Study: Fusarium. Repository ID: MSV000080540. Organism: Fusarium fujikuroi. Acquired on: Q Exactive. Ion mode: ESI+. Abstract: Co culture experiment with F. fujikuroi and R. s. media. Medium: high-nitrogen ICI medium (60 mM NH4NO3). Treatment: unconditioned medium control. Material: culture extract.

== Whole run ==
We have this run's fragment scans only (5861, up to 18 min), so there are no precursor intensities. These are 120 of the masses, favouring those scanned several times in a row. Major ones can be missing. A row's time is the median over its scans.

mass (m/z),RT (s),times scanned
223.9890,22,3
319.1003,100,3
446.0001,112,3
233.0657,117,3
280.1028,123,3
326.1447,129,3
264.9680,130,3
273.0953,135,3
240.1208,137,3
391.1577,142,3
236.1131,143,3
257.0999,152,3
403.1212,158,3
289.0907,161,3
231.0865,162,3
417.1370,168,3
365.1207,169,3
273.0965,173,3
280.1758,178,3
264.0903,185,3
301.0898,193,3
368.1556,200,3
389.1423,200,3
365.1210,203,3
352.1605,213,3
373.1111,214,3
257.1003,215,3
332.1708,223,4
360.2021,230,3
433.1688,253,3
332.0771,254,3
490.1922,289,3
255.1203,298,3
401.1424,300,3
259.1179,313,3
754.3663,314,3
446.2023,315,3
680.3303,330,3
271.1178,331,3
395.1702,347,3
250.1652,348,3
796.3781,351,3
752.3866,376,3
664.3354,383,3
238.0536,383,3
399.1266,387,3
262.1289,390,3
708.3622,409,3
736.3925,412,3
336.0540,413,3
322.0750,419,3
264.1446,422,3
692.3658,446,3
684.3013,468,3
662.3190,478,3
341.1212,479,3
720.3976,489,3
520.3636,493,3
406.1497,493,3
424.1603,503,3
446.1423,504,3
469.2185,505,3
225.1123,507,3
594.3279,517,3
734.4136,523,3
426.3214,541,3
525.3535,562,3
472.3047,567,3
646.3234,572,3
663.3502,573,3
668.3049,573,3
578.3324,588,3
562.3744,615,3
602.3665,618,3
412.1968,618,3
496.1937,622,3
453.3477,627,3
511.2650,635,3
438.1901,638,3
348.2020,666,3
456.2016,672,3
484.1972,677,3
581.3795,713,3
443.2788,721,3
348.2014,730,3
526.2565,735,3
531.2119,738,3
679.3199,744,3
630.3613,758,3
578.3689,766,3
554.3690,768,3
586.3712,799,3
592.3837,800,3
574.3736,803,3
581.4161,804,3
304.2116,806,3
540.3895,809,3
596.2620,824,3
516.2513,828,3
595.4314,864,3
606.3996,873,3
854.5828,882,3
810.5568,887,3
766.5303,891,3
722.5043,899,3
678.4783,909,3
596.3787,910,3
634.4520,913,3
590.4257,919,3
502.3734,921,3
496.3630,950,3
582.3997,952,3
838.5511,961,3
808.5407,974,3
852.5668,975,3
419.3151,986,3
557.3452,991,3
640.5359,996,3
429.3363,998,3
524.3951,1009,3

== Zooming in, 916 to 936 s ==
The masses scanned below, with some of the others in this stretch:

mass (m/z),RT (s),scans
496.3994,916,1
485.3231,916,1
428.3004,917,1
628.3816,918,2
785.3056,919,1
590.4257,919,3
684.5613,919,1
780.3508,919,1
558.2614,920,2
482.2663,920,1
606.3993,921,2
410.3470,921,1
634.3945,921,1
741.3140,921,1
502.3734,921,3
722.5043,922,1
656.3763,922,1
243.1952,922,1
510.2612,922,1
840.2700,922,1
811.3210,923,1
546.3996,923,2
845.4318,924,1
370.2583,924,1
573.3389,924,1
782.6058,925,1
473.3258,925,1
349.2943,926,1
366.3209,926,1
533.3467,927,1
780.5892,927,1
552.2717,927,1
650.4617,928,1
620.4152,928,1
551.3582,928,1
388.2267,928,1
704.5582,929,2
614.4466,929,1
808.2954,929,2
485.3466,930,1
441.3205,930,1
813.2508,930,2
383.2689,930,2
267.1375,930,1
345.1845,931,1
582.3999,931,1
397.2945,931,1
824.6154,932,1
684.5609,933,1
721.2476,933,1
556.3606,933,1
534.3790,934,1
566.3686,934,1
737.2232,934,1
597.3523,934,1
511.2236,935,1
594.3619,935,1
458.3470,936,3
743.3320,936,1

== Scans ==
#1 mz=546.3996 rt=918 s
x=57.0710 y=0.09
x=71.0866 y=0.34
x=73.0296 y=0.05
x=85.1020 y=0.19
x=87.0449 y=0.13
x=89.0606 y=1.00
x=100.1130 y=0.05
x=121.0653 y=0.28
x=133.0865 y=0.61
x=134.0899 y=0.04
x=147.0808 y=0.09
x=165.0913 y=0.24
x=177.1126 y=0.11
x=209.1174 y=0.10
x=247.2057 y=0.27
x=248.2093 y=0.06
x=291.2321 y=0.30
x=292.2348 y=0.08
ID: Tentatively CCCCCCCCCc1ccc(OCCOCCOCCOCCOCCOCCOCCO)cc1 or a related isomer (C29H52O8, [M+NH4]+). (p = 0.52). Likely class: Benzene and substituted derivatives.
Structure candidates for C29H52O8 [M+NH4]+, most likely first: CCCCCCCCCc1ccc(OCCOCCOCCOCCOCCOCCOCCO)cc1: 0.22; CCCCCCC(C)(C)c1ccc(OCCOCCOCCOCCOCCOCCOCCO)cc1: 0.18; none of these: 0.60
Fragment ions: 71.0866 C5H11+; 73.0296 C3H5O2+; 85.1020 C6H13+; 87.0449 C4H7O2+; 121.0653 C8H9O+; 147.0808 C10H11O+; 165.0913 C10H13O2+; 209.1174 C12H17O3+; 247.2057 C17H27O+; 291.2321 C19H31O2+

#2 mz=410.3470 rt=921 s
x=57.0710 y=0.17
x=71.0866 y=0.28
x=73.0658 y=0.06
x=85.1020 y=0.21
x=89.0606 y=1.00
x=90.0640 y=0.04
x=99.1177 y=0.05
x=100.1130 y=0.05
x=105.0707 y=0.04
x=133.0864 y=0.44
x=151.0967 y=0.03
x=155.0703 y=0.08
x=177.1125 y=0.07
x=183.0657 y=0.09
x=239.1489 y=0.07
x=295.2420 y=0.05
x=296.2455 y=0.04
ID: Tentatively 2-[2-[2-[2-(2-undecoxyethoxy)ethoxy]ethoxy]ethoxy]ethanol, CCCCCCCCCCCOCCOCCOCCOCCOCCO or a related isomer (C21H44O6, [M+NH4]+). (p = 0.55). Likely class: Organooxygen compounds.
Fragment ions: 57.0710 C4H9+; 71.0866 C5H11+; 73.0658 C4H9O+; 85.1020 C6H13+; 99.1177 C7H15+; 105.0707 C8H9+; 155.0703 C8H11O3+; 239.1489 C10H23O6+ (loss of C11H25N)

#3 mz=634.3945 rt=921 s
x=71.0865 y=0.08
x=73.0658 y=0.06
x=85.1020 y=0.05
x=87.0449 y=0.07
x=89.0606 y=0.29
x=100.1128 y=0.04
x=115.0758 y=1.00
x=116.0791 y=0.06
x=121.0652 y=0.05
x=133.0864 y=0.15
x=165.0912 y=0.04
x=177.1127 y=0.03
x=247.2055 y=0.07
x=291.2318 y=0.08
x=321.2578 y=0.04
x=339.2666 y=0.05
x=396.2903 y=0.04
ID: Best ion formula, uncertain: C35H56NO9+. (p = 0.53).
Fragment ions: 71.0865 C5H11+; 73.0658 C4H9O+; 85.1020 C6H13+; 87.0449 C4H7O2+; 115.0758 C6H11O2+; 121.0652 C8H9O+; 165.0912 C10H13O2+; 247.2055 C17H27O+; 291.2318 C19H31O2+; 321.2578 C24H33+

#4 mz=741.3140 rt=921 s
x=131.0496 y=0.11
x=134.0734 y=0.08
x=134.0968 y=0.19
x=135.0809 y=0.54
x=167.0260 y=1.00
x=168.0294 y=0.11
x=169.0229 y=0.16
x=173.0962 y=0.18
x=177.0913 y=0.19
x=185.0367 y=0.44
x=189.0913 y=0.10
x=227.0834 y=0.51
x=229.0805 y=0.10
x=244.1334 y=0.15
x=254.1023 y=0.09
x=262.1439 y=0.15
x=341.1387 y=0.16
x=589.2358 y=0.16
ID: Small ions: 135.0809 C9H11O+, 134.0968 C9H12N+. No formula scored well. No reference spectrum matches.

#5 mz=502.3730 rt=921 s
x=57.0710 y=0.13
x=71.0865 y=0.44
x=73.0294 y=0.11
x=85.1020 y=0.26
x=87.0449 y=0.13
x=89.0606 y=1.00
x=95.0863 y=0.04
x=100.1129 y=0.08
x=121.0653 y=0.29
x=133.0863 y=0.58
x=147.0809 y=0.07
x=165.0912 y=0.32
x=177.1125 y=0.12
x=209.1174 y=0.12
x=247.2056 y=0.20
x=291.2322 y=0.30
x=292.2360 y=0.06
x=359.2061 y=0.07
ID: C27H52NO7+; most likely C27H48O7 as [M+NH4]+. No structure assigned. (p = 0.95). Likely class: Benzene and substituted derivatives.
Structure candidates for C27H48O7 [M+NH4]+, most likely first: CCCCCCC(C)(C)c1ccc(OCCOCCOCCOCCOCCOCCO)cc1: 0.21; CCCCCCCCCc1ccc(OCCOCCOCCOCCOCCOCCO)cc1: 0.14; none of these: 0.65
Fragment ions: 57.0710 C4H9+; 71.0865 C5H11+; 73.0294 C3H5O2+; 85.1020 C6H13+; 87.0449 C4H7O2+; 121.0653 C8H9O+; 147.0809 C10H11O+; 165.0912 C10H13O2+; 209.1174 C12H17O3+; 247.2056 C17H27O+; 359.2061 C18H31O7+ (loss of C9H21N)

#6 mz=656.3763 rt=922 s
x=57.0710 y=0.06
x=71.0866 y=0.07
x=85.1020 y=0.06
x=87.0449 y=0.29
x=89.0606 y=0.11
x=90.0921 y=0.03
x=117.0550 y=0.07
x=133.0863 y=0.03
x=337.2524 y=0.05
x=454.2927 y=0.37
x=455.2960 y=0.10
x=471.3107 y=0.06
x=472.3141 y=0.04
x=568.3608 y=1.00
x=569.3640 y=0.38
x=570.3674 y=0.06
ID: Small ions: 117.0550 C5H9O3+, 89.0606 C4H9O2+, 87.0449 C4H7O2+, 85.1020 C6H13+. No formula scored well. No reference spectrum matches.

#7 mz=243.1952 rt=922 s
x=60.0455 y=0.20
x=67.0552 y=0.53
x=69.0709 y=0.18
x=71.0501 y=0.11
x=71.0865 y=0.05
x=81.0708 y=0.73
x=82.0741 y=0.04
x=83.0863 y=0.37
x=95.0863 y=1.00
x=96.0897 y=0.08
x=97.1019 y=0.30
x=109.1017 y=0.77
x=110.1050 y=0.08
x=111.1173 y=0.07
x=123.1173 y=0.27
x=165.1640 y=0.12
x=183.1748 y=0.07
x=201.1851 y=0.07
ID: C14H27O3+; most likely C14H26O3 as [M+H]+. No structure assigned. (p = 0.81).
Fragment ions: 67.0552 C5H7+ (loss of C9H20O3); 69.0709 C5H9+ (loss of C9H18O3); 71.0501 C4H7O+ (loss of C10H20O2); 71.0865 C5H11+ (loss of C9H16O3); 81.0708 C6H9+ (loss of C8H18O3); 83.0863 C6H11+ (loss of C8H16O3); 95.0863 C7H11+ (loss of C7H16O3); 97.1019 C7H13+ (loss of C7H14O3); 109.1017 C8H13+ (loss of C6H14O3); 111.1173 C8H15+ (loss of C6H12O3); 123.1173 C9H15+ (loss of C5H12O3); 165.1640 C12H21+ (loss of C2H6O3); 183.1748 C12H23O+ (loss of C2H4O2); 201.1851 C12H25O2+ (loss of C2H2O)

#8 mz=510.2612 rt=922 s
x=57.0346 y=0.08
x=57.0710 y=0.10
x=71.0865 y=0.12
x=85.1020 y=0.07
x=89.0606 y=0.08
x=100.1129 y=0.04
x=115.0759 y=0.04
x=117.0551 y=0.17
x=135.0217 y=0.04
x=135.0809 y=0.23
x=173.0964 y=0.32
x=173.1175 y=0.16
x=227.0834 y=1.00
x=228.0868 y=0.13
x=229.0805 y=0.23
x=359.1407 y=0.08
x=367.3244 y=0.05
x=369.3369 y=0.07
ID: Small ions: 135.0809 C9H11O+, 117.0551 C5H9O3+, 89.0606 C4H9O2+, 85.1020 C6H13+. No formula scored well. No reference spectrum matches.

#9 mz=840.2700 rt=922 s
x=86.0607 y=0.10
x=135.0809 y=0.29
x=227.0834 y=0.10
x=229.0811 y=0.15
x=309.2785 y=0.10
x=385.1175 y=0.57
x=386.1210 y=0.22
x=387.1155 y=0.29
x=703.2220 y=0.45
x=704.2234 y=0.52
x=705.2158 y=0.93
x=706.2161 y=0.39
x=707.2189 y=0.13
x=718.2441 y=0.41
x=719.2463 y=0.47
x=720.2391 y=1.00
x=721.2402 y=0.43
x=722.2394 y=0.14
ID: Small ions: 135.0809 C9H11O+, 86.0607 C4H8NO+. No formula scored well. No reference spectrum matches.

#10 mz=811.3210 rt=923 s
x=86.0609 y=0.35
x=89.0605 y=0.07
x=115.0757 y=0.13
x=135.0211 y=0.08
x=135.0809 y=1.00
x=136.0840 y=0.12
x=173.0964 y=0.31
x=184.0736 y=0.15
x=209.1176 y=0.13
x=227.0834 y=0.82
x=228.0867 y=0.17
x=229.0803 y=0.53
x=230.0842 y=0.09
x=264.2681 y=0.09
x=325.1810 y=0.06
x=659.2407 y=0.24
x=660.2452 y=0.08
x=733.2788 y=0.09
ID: Small ions: 135.0809 C9H11O+, 115.0757 C6H11O2+, 89.0605 C4H9O2+, 86.0609 C4H8NO+. No formula scored well. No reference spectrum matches.

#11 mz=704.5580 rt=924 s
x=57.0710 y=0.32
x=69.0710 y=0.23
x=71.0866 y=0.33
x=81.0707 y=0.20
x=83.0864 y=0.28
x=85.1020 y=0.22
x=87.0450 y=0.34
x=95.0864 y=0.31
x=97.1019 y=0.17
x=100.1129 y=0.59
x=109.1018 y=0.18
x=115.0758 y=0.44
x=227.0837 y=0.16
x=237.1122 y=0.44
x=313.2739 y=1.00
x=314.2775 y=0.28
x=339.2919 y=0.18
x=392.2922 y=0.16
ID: Probably PE O-34:1, C39H78NO7P, as [M+H]+. (p = 0.86).
Fragment ions: 69.0710 C5H9+; 71.0866 C5H11+; 81.0707 C6H9+; 83.0864 C6H11+; 85.1020 C6H13+; 87.0450 C4H7O2+; 95.0864 C7H11+; 97.1019 C7H13+; 100.1129 C6H14N+; 109.1018 C8H13+; 115.0758 C6H11O2+; 227.0837 C11H16O3P+; 237.1122 C13H17O4+; 313.2739 C19H37O3+; 339.2919 C21H39O3+; 392.2922 C20H43NO4P+

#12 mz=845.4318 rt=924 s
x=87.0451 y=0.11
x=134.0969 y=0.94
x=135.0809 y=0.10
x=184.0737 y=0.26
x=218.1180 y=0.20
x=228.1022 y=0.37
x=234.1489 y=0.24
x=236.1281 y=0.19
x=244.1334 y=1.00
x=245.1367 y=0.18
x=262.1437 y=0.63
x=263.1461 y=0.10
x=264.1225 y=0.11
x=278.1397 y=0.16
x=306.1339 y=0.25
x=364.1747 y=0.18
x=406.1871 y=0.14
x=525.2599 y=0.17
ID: Small ions: 135.0809 C9H11O+, 134.0969 C9H12N+. No formula scored well. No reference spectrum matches.

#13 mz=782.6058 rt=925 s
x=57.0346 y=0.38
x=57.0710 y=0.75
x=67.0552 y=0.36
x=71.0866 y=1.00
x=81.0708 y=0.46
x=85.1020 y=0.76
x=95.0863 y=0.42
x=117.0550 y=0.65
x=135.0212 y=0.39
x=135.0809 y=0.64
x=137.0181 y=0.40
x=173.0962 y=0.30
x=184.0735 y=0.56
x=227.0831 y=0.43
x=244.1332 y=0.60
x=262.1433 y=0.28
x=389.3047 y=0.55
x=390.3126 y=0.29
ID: Best ion formula, uncertain: C45H85NO7P+. This ion alone may not settle the call. (p = 0.69).
Fragment ions: 57.0346 C3H5O+; 57.0710 C4H9+; 67.0552 C5H7+; 71.0866 C5H11+; 81.0708 C6H9+; 85.1020 C6H13+; 95.0863 C7H11+; 117.0550 C5H9O3+; 135.0212 C4H8O3P+; 135.0809 C9H11O+; 173.0962 C12H13O+; 184.0735 C5H15NO4P+; 227.0831 C11H16O3P+; 244.1332 C15H18NO2+; 262.1433 C15H20NO3+; 389.3047 C25H41O3+; 390.3126 C21H45NO3P+

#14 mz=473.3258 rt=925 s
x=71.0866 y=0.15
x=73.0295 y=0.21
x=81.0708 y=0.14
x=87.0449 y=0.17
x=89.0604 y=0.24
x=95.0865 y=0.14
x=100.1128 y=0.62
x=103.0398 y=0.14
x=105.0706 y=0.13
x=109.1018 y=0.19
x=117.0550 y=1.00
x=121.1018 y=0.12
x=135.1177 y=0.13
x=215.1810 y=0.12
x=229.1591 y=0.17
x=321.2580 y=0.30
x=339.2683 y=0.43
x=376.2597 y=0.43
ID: Small ions: 135.1177 C10H15+, 121.1018 C9H13+, 117.0550 C5H9O3+, 109.1018 C8H13+, 105.0706 C8H9+, 103.0398 C4H7O3+, 100.1128 C6H14N+, 95.0865 C7H11+, 89.0604 C4H9O2+, 87.0449 C4H7O2+, 81.0708 C6H9+. Often a marker: 89.0604 (polyethylene glycol unit); isomers are possible. No formula scored well. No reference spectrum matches.

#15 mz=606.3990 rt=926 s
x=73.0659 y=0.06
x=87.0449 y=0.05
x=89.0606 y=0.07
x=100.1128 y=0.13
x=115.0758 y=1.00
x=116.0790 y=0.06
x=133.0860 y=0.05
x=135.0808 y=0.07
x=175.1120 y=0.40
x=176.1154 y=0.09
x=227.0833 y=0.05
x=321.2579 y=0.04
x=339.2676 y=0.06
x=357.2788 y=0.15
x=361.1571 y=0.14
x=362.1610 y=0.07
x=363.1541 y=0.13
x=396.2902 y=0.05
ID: Best ion formula, uncertain: C34H56NO8+. (p = 0.72).
Fragment ions: 73.0659 C4H9O+; 87.0449 C4H7O2+; 100.1128 C6H14N+; 115.0758 C6H11O2+; 135.0808 C9H11O+; 175.1120 C12H15O+; 321.2579 C24H33+; 339.2676 C24H35O+; 357.2788 C24H37O2+; 362.1610 C19H24NO6+; 396.2902 C26H38NO2+

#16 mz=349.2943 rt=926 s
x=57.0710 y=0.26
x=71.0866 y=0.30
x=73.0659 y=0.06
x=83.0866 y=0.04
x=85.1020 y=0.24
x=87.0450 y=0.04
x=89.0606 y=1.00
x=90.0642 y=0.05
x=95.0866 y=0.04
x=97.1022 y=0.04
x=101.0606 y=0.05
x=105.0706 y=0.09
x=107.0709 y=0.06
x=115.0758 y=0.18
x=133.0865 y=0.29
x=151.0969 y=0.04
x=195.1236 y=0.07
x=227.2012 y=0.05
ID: Likely 2-[2-[2-(2-undecoxyethoxy)ethoxy]ethoxy]ethanol, CCCCCCCCCCCOCCOCCOCCOCCO or a close isomer (C19H40O5, [M+H]+). (p = 0.70). Likely class: Organooxygen compounds.
Fragment ions: 57.0710 C4H9+; 71.0866 C5H11+; 73.0659 C4H9O+; 85.1020 C6H13+; 97.1022 C7H13+; 101.0606 C5H9O2+; 105.0706 C8H9+; 107.0709 C4H11O3+; 115.0758 C6H11O2+; 151.0969 C6H15O4+ (loss of C13H26O); 195.1236 C8H19O5+ (loss of C11H22)

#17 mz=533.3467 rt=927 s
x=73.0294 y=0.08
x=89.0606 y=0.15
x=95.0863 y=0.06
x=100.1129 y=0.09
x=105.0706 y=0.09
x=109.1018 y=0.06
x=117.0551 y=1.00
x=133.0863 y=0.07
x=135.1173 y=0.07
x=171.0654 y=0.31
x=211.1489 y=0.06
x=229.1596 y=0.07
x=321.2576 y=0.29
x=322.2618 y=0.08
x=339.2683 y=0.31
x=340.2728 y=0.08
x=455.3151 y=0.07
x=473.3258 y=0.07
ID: Small ions: 135.1173 C10H15+, 133.0863 C6H13O3+, 117.0551 C5H9O3+, 109.1018 C8H13+, 105.0706 C8H9+, 100.1129 C6H14N+, 95.0863 C7H11+, 89.0606 C4H9O2+, 73.0294 C3H5O2+. No formula scored well. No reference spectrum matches.

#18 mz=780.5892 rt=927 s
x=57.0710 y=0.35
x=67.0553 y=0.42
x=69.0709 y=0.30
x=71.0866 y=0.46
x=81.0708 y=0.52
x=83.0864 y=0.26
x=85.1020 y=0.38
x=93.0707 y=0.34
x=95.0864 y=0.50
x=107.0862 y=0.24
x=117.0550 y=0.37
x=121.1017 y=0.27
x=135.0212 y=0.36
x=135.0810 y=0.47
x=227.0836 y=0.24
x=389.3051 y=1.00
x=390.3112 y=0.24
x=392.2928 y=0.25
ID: The ion is C45H83NO7P+. (p = 0.99). Likely class: Glycerophospholipids.
Fragment ions: 67.0553 C5H7+; 69.0709 C5H9+; 71.0866 C5H11+; 81.0708 C6H9+; 83.0864 C6H11+; 85.1020 C6H13+; 93.0707 C7H9+; 95.0864 C7H11+; 107.0862 C8H11+; 117.0550 C5H9O3+; 121.1017 C9H13+; 135.0212 C4H8O3P+; 135.0810 C9H11O+; 227.0836 C11H16O3P+; 389.3051 C25H41O3+; 392.2928 C20H43NO4P+

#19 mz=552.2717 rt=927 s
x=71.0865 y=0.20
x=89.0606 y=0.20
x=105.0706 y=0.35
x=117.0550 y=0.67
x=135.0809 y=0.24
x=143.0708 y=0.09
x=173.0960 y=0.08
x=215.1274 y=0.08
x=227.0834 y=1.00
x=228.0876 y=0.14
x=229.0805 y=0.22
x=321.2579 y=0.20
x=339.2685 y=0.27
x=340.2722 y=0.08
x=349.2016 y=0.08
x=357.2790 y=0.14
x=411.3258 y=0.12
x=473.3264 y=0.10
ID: Small ions: 135.0809 C9H11O+, 117.0550 C5H9O3+, 105.0706 C8H9+, 89.0606 C4H9O2+. Often a marker: 89.0606 (polyethylene glycol unit); isomers are possible. No formula scored well. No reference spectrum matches.

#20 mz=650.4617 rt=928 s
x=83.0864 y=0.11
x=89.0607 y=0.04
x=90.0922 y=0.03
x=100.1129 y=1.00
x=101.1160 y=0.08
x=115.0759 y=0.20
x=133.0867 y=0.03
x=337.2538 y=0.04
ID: Tentative formulas, best first: C37H64NO8+ 0.71. Under C37H64NO8+: fragment formulas: 115.0759 C6H11O2+, 100.1129 C6H14N+, 83.0864 C6H11+. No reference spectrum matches.

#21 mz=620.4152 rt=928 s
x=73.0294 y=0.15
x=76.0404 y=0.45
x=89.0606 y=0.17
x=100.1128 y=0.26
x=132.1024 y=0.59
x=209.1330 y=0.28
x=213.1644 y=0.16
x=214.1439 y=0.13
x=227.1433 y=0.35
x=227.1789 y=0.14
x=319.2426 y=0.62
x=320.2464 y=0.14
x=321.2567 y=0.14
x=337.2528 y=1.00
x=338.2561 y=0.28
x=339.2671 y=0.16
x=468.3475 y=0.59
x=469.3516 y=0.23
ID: Best ion formula, uncertain: C35H58NO8+. (p = 0.84).
Fragment ions: 73.0294 C3H5O2+; 76.0404 C2H6NO2+; 100.1128 C6H14N+; 132.1024 C6H14NO2+; 209.1330 C16H17+; 213.1644 C16H21+; 214.1439 C11H20NO3+; 227.1433 C16H19O+; 227.1789 C17H23+; 319.2426 C24H31+; 337.2528 C24H33O+; 468.3475 C30H46NO3+ (loss of C5H12O5)

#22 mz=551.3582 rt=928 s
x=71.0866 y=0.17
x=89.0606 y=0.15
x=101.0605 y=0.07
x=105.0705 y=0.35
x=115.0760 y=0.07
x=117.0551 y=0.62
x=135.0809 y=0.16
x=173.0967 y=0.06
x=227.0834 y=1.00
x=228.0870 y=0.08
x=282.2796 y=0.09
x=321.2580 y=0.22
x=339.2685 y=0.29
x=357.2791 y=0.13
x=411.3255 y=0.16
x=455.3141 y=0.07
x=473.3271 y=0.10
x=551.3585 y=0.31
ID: Best ion formula, uncertain: C31H51O8+. This ion alone may not settle the call. (p = 0.79).
Fragment ions: 71.0866 C5H11+; 101.0605 C5H9O2+; 105.0705 C8H9+; 115.0760 C6H11O2+; 117.0551 C5H9O3+; 135.0809 C9H11O+; 173.0967 C12H13O+; 339.2685 C24H35O+; 357.2791 C24H37O2+ (loss of C7H14O6); 411.3255 C28H43O2+ (loss of C3H8O6); 473.3271 C29H45O5+ (loss of C2H6O3); 551.3585 C31H51O8+ precursor

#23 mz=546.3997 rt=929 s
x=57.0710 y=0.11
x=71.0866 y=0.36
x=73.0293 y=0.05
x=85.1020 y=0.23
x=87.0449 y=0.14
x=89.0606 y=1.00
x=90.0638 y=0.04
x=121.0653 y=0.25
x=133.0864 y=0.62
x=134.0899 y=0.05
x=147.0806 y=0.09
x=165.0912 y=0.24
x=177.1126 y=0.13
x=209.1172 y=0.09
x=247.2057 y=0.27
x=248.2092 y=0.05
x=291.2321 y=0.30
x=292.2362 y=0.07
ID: Tentatively CCCCCCCCCc1ccc(OCCOCCOCCOCCOCCOCCOCCO)cc1 or a related isomer (C29H52O8, [M+NH4]+). (p = 0.52). Likely class: Benzene and substituted derivatives.
Structure candidates for C29H52O8 [M+NH4]+, most likely first: CCCCCCCCCc1ccc(OCCOCCOCCOCCOCCOCCOCCO)cc1: 0.22; CCCCCCC(C)(C)c1ccc(OCCOCCOCCOCCOCCOCCOCCO)cc1: 0.18; none of these: 0.60
Fragment ions: 71.0866 C5H11+; 73.0293 C3H5O2+; 85.1020 C6H13+; 87.0449 C4H7O2+; 121.0653 C8H9O+; 147.0806 C10H11O+; 165.0912 C10H13O2+; 209.1172 C12H17O3+; 247.2057 C17H27O+; 291.2321 C19H31O2+

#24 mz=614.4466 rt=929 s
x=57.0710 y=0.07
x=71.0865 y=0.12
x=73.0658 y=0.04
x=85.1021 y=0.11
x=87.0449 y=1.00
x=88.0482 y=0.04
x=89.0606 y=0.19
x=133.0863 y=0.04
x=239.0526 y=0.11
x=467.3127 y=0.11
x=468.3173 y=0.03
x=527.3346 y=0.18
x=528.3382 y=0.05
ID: Tentatively CCCCCCCCCCOCCOCCOCCOCCOCCOCCOCCOCCOCCOC(C)=O or a related isomer (C30H60O11, [M+NH4]+). (p = 0.52).
Fragment ions: 57.0710 C4H9+; 71.0865 C5H11+; 85.1021 C6H13+; 87.0449 C4H7O2+; 89.0606 C4H9O2+; 133.0863 C6H13O3+

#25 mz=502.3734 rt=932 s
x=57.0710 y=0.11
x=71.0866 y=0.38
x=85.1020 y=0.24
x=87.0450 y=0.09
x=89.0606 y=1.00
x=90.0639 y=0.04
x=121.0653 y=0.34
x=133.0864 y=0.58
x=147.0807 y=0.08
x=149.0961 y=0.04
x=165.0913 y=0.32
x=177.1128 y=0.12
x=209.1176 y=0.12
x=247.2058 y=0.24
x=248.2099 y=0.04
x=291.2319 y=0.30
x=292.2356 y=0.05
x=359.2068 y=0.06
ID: C27H52NO7+; most likely C27H48O7 as [M+NH4]+. No structure assigned. (p = 0.96). Likely class: Benzene and substituted derivatives.
Structure candidates for C27H48O7 [M+NH4]+, most likely first: CCCCCCC(C)(C)c1ccc(OCCOCCOCCOCCOCCOCCO)cc1: 0.21; CCCCCCCCCc1ccc(OCCOCCOCCOCCOCCOCCO)cc1: 0.14; none of these: 0.65
Fragment ions: 57.0710 C4H9+; 71.0866 C5H11+; 85.1020 C6H13+; 87.0450 C4H7O2+; 121.0653 C8H9O+; 147.0807 C10H11O+; 149.0961 C10H13O+; 165.0913 C10H13O2+; 209.1176 C12H17O3+; 247.2058 C17H27O+; 359.2068 C18H31O7+ (loss of C9H21N)

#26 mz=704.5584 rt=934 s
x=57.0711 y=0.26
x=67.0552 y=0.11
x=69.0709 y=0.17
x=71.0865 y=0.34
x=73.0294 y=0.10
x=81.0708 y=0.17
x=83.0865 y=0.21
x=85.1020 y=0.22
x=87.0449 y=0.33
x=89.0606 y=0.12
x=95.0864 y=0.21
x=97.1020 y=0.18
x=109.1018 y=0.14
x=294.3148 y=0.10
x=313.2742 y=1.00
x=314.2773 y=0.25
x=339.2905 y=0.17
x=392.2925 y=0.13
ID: Probably PE O-34:1, C39H78NO7P, as [M+H]+. (p = 0.89).
Fragment ions: 67.0552 C5H7+; 69.0709 C5H9+; 71.0865 C5H11+; 73.0294 C3H5O2+; 81.0708 C6H9+; 83.0865 C6H11+; 85.1020 C6H13+; 87.0449 C4H7O2+; 95.0864 C7H11+; 97.1020 C7H13+; 109.1018 C8H13+; 313.2742 C19H37O3+; 339.2905 C21H39O3+; 392.2925 C20H43NO4P+

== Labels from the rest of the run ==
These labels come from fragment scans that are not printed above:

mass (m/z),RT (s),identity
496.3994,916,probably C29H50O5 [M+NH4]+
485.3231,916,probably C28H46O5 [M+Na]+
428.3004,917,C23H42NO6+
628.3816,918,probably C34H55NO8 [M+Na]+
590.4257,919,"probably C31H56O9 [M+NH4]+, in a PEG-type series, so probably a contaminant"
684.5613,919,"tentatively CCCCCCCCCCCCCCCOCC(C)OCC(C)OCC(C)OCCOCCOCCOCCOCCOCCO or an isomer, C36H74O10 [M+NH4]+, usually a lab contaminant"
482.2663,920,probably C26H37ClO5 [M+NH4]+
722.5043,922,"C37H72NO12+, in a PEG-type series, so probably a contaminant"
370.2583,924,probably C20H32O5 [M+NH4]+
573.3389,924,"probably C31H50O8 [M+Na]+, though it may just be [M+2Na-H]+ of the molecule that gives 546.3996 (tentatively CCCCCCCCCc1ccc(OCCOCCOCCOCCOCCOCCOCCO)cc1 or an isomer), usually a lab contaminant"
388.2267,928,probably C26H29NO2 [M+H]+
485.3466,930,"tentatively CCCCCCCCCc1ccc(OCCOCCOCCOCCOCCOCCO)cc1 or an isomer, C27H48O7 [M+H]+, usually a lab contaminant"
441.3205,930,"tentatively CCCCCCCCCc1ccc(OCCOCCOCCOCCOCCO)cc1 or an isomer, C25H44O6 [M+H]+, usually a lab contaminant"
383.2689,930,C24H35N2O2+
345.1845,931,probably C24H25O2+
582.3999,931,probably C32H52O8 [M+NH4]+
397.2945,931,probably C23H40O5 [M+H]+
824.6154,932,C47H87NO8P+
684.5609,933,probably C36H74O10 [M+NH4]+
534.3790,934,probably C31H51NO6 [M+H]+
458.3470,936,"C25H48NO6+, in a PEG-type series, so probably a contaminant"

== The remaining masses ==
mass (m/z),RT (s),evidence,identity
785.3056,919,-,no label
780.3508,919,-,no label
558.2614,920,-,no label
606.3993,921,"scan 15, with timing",probably [M+H]+ of the molecule that gives 628.3816 (C34H55NO8)
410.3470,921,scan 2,"tentatively 2-[2-[2-[2-(2-undecoxyethoxy)ethoxy]ethoxy]ethoxy]ethanol or an isomer, C21H44O6 [M+NH4]+, usually a lab contaminant"
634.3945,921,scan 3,tentatively C35H56NO9+
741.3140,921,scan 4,no label
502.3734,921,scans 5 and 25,"probably C27H48O7 [M+NH4]+, in a PEG-type series, so probably a contaminant"
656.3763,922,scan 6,no label
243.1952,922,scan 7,probably C14H26O3 [M+H]+
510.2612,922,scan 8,no label
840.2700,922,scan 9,no label
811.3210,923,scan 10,no label
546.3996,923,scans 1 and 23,"tentatively CCCCCCCCCc1ccc(OCCOCCOCCOCCOCCOCCOCCO)cc1 or an isomer, C29H52O8 [M+NH4]+, usually a lab contaminant"
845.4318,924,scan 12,no label
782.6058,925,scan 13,tentatively C45H85NO7P+
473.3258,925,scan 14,no label
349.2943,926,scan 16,"likely 2-[2-[2-(2-undecoxyethoxy)ethoxy]ethoxy]ethanol or an isomer, C19H40O5 [M+H]+, usually a lab contaminant"
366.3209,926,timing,"probably [M+NH4]+ of the molecule that gives 349.2943 (C19H40O5), usually a lab contaminant"
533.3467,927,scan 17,no label
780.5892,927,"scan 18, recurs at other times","C45H83NO7P+ (perhaps background, or a peak's tail)"
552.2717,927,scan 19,no label
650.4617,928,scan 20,no label
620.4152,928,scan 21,tentatively C35H58NO8+
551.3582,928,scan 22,tentatively C31H51O8+
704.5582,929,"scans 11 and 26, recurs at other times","likely PE O-34:1, C39H78NO7P [M+H]+ (perhaps background, or a peak's tail)"
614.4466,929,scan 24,"tentatively CCCCCCCCCCOCCOCCOCCOCCOCCOCCOCCOCCOCCOC(C)=O or an isomer, C30H60O11 [M+NH4]+, usually a lab contaminant"
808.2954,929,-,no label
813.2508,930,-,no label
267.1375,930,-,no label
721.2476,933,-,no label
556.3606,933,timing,probably [M+Na]+ of the molecule that gives 534.3790 (C31H51NO6)
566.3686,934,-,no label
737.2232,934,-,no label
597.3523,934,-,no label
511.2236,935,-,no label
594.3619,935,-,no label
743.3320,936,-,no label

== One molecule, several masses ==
- At 918 s, 2 masses probably come from one molecule, C34H55NO8: 628.3816 [M+Na]+ and 606.3993 [M+H]+.
- At 926 s, 2 masses probably come from one molecule, likely 2-[2-[2-(2-undecoxyethoxy)ethoxy]ethoxy]ethanol or an isomer (C19H40O5), usually a lab contaminant: 349.2943 [M+H]+ and 366.3209 [M+NH4]+.
- At 934 s, 2 masses probably come from one molecule, C31H51NO6: 534.3790 [M+H]+ and 556.3606 [M+Na]+.